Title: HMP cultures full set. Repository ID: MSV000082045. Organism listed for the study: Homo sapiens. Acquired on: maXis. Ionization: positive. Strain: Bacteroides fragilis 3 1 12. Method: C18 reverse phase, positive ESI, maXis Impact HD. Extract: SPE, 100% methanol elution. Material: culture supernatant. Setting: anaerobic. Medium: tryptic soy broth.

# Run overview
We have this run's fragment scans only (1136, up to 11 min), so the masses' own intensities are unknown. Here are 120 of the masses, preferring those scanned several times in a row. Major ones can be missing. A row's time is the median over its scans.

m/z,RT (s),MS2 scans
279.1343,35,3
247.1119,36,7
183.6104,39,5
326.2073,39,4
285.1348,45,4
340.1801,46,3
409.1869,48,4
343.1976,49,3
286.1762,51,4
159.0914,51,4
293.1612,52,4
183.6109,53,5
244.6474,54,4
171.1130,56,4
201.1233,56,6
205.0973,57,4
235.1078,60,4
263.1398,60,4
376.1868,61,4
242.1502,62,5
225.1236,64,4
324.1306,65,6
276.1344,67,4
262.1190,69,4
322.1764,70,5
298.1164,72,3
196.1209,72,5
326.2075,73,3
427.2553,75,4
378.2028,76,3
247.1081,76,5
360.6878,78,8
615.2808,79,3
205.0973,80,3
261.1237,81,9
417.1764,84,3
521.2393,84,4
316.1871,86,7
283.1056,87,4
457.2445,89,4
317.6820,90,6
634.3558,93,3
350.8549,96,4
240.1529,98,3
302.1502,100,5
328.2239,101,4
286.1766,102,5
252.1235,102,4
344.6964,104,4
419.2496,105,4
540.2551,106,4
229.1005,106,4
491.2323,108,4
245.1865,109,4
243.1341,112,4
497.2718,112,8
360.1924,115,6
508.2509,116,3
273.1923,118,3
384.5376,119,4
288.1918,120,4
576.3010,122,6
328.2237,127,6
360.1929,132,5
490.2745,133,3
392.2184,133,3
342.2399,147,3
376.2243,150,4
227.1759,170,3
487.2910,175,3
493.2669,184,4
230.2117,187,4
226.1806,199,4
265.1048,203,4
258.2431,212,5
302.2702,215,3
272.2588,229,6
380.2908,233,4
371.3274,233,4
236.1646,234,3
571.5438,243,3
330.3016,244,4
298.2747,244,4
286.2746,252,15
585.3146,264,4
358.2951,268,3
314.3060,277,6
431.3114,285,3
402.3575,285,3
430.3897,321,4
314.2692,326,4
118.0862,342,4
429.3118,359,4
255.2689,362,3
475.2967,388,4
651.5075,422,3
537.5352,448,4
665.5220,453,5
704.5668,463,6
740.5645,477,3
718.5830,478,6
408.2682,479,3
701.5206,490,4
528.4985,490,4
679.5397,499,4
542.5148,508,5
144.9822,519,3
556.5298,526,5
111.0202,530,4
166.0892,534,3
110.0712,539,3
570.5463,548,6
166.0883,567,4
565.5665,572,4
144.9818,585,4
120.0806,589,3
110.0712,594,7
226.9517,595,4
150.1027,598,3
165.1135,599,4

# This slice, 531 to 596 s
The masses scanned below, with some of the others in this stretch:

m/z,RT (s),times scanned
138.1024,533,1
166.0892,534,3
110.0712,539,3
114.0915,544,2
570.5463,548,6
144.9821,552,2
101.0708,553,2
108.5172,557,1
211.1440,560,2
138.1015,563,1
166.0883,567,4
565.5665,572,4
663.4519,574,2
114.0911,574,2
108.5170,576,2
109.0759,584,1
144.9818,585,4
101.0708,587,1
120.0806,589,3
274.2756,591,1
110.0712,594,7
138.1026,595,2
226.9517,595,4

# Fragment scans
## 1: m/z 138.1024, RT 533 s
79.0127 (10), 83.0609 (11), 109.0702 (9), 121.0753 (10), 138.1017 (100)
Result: C7H12N3+; most likely C7H11N3 as [M+H]+. No structure assigned. Confidence 0.94.
Peaks:
  138.1017: C7H12N3+ precursor
  121.0753: C7H9N2+ loss of NH3
  83.0609: C4H7N2+ loss of C3H5N

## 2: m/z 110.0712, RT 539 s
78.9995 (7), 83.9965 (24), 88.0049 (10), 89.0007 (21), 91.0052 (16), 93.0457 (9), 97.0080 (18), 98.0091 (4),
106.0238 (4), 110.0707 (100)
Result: Ion formula C5H8N3+; adduct and structure open. This scan alone may not settle the call.

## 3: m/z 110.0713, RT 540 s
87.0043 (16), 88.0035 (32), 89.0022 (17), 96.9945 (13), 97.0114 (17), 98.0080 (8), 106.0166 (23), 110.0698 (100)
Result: C5H8N3+; most likely C5H7N3 as [M+H]+. No structure assigned.

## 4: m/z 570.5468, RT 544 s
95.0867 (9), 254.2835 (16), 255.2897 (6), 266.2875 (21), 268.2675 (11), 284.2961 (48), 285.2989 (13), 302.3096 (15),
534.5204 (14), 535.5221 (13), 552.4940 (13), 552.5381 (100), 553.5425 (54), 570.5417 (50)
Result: Ion formula C35H72NO4+; adduct and structure open. This scan alone may not settle the call.

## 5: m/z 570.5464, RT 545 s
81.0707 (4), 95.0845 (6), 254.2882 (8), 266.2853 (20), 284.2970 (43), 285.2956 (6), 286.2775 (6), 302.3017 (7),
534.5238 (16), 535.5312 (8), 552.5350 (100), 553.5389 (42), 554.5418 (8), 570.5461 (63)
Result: Tentatively the lipid Cer 35:0;O3 (C35H71NO4, [M+H]+). Confidence 0.51.
Peaks:
  570.5461: C35H72NO4+ precursor
  552.5350: C35H70NO3+ loss of H2O
  534.5238: C35H68NO2+ loss of 2 H2O
  266.2853: C18H36N+
  95.0845: C7H11+
  81.0707: C6H9+

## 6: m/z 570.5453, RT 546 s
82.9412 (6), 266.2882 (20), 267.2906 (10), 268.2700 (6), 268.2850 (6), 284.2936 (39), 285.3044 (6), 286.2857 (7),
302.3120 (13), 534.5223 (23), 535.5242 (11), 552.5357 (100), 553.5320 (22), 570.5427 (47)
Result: C35H72NO4+; most likely C35H71NO4 as [M+H]+. No structure assigned. This scan alone may not settle the call. Confidence 0.92.
Peaks:
  570.5427: C35H72NO4+ precursor
  552.5357: C35H70NO3+ loss of H2O
  534.5223: C35H68NO2+ loss of 2 H2O
  284.2936: C18H38NO+

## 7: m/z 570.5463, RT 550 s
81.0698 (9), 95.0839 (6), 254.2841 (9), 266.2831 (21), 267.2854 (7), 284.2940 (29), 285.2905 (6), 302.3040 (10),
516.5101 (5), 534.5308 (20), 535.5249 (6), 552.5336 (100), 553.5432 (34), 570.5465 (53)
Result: Tentatively the lipid Cer 35:0;O3 (C35H71NO4, [M+H]+). Confidence 0.51.
Peaks:
  570.5465: C35H72NO4+ precursor
  552.5336: C35H70NO3+ loss of H2O
  516.5101: C35H66NO+ loss of 3 H2O
  302.3040: C18H40NO2+
  284.2940: C18H38NO+
  266.2831: C18H36N+
  254.2841: C17H36N+
  81.0698: C6H9+

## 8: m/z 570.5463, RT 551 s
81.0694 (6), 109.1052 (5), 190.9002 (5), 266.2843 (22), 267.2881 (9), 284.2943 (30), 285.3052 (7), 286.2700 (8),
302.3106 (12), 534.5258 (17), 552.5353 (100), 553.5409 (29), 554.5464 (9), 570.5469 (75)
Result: Tentatively the lipid Cer 35:0;O3 (C35H71NO4, [M+H]+). Confidence 0.51.
Peaks:
  570.5469: C35H72NO4+ precursor
  552.5353: C35H70NO3+ loss of H2O
  534.5258: C35H68NO2+ loss of 2 H2O
  284.2943: C18H38NO+
  266.2843: C18H36N+
  81.0694: C6H9+

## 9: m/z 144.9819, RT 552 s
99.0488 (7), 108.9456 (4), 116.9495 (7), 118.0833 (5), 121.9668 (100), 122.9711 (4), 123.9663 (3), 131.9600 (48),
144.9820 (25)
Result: Reads as inorganic or metal-containing ion. Confidence 0.80.

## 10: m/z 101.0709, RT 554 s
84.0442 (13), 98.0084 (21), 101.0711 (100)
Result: C4H9N2O+; most likely C4H8N2O as [M+H]+. No structure assigned.

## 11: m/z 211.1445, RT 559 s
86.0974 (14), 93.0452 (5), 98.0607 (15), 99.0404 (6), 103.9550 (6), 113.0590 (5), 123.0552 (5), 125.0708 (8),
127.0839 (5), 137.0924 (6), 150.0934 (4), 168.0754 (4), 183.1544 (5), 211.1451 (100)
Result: C11H19N2O2+; most likely C11H18N2O2 as [M+H]+. No structure assigned. Confidence 0.88.
Possible structures for C11H18N2O2 [M+H]+ (probability):
  Cyclo(proline-leucine), CC(C)CC1NC(=O)C2CCCN2C1=O, p=22%
  CCCCC1NC(=O)C2CCCN2C1=O, p=4%
  something else, p=74%
Peaks:
  211.1451: C11H19N2O2+ precursor
  125.0708: C6H9N2O+ loss of C5H10O
  123.0552: C6H7N2O+ loss of C5H12O
  113.0590: C6H9O2+ loss of C5H10N2
  98.0607: C5H8NO+
  93.0452: C5H5N2+
  86.0974: C5H12N+

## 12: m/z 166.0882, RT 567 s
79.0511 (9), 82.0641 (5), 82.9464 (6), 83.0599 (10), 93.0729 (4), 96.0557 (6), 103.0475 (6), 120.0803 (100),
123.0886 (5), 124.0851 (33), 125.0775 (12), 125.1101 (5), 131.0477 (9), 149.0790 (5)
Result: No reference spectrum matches. Formula: undetermined.

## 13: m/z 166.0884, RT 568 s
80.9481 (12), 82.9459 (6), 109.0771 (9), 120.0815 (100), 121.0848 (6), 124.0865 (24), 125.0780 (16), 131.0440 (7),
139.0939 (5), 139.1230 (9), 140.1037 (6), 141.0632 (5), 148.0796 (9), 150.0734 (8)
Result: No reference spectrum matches. Formula: undetermined. Losses from the precursor: CH2O2 to 120.0815. By mass alone: 120.0815 C8H10N+.

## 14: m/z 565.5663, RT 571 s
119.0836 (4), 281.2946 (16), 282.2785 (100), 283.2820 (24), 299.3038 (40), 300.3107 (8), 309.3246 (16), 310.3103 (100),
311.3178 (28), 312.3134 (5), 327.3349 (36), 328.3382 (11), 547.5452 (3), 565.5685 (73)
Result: [M+H]+ of C36H72N2O2; probably N-[2-(hexadecanoylamino)ethyl]octadecanamide, CCCCCCCCCCCCCCCCCC(=O)NCCNC(=O)CCCCCCCCCCCCCCC or a near isomer. Confidence 0.72.
Peaks:
  565.5685: C36H73N2O2+ precursor
  327.3349: C20H43N2O+
  310.3103: C20H40NO+
  309.3246: C20H41N2+
  299.3038: C18H39N2O+
  282.2785: C18H36NO+
  281.2946: C18H37N2+

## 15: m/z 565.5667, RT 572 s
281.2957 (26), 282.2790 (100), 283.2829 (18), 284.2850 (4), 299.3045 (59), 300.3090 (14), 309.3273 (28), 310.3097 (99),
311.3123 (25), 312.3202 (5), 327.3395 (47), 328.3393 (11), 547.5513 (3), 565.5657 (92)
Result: [M+H]+ of C36H72N2O2; probably N-[2-(hexadecanoylamino)ethyl]octadecanamide, CCCCCCCCCCCCCCCCCC(=O)NCCNC(=O)CCCCCCCCCCCCCCC or a near isomer. Confidence 0.73. Class: Fatty Acyls.
Peaks:
  565.5657: C36H73N2O2+ precursor
  310.3097: C20H40NO+
  309.3273: C20H41N2+
  299.3045: C18H39N2O+
  282.2790: C18H36NO+
  281.2957: C18H37N2+

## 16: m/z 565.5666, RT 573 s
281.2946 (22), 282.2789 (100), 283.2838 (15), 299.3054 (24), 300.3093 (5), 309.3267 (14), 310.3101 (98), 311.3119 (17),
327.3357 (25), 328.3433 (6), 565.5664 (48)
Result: [M+H]+ of C36H72N2O2; probably N-[2-(hexadecanoylamino)ethyl]octadecanamide, CCCCCCCCCCCCCCCCCC(=O)NCCNC(=O)CCCCCCCCCCCCCCC or a near isomer. Confidence 0.73.
Peaks:
  565.5664: C36H73N2O2+ precursor
  327.3357: C20H43N2O+
  310.3101: C20H40NO+
  309.3267: C20H41N2+
  299.3054: C18H39N2O+
  282.2789: C18H36NO+
  281.2946: C18H37N2+

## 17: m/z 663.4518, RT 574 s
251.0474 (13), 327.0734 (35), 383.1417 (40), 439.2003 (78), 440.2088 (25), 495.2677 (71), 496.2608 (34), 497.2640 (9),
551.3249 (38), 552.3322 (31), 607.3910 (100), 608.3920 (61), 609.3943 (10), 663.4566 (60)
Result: [M+H]+ of C42H63O4P. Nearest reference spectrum Tris(2,4-di-tert-butylphenyl)phosphate, CC(C)(C)c1ccc(OP(=O)(Oc2ccc(C(C)(C)C)cc2C(C)(C)C)Oc2ccc(C(C)(C)C)cc2C(C)(C)C)c(C(C)(C)C)c1; the fit is partial, so an isomer is as likely.
Peaks:
  663.4566: C42H64O4P+ precursor
  607.3910: C38H56O4P+ loss of C4H8
  552.3322: C34H49O4P+•
  551.3249: C34H48O4P+
  495.2677: C30H40O4P+
  440.2088: C26H33O4P+•
  439.2003: C26H32O4P+
  383.1417: C22H24O4P+

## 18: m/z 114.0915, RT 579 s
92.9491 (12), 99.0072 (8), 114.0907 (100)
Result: Best ion formula, uncertain: C6H12NO+. This scan alone may not settle the call.

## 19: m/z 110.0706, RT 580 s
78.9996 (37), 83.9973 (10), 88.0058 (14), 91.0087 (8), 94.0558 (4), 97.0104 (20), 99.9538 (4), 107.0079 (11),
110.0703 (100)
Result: Best ion formula, uncertain: C5H8N3+. This scan alone may not settle the call.

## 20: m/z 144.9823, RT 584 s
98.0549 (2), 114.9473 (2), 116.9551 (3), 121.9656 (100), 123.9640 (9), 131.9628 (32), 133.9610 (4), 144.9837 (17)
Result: Reads as inorganic or metal-containing ion. Confidence 0.80.

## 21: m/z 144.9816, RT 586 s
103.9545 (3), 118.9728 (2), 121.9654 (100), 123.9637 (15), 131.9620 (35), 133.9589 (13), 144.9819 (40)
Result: Reads as inorganic or metal-containing ion. Confidence 0.80.

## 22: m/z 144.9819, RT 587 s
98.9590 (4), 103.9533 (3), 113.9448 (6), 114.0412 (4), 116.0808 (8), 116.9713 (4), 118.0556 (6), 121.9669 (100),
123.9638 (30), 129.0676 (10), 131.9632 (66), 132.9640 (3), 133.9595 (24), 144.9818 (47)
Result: Reads as inorganic or metal-containing ion. Confidence 0.80.

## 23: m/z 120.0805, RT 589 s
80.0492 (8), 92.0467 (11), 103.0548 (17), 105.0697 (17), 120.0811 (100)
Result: Ion formula C8H10N+; adduct and structure open.

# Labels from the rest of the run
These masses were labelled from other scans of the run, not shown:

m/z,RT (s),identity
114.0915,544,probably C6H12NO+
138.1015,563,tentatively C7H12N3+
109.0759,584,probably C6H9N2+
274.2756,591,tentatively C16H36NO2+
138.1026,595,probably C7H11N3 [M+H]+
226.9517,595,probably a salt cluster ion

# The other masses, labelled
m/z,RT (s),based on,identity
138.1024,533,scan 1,probably C7H11N3 [M+H]+
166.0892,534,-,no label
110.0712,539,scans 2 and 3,probably C5H7N3 [M+H]+
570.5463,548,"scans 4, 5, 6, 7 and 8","tentatively Cer 35:0;O3, C35H71NO4 [M+H]+"
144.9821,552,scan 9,probably an inorganic or metal-containing ion
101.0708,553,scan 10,probably C4H8N2O [M+H]+
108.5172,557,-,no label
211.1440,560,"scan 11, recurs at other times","probably C11H18N2O2 [M+H]+ (perhaps background, or a peak's tail)"
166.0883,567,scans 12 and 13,no label
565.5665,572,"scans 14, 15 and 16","likely N-[2-(hexadecanoylamino)ethyl]octadecanamide or an isomer, C36H72N2O2 [M+H]+, usually a lab contaminant"
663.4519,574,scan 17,"tentatively Tris(2,4-di-tert-butylphenyl)phosphate or an isomer, C42H63O4P [M+H]+, usually a lab contaminant"
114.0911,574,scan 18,tentatively C6H12NO+
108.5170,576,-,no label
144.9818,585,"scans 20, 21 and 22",probably an inorganic or metal-containing ion
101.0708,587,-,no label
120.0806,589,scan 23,probably C8H10N+
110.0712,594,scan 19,tentatively C5H8N3+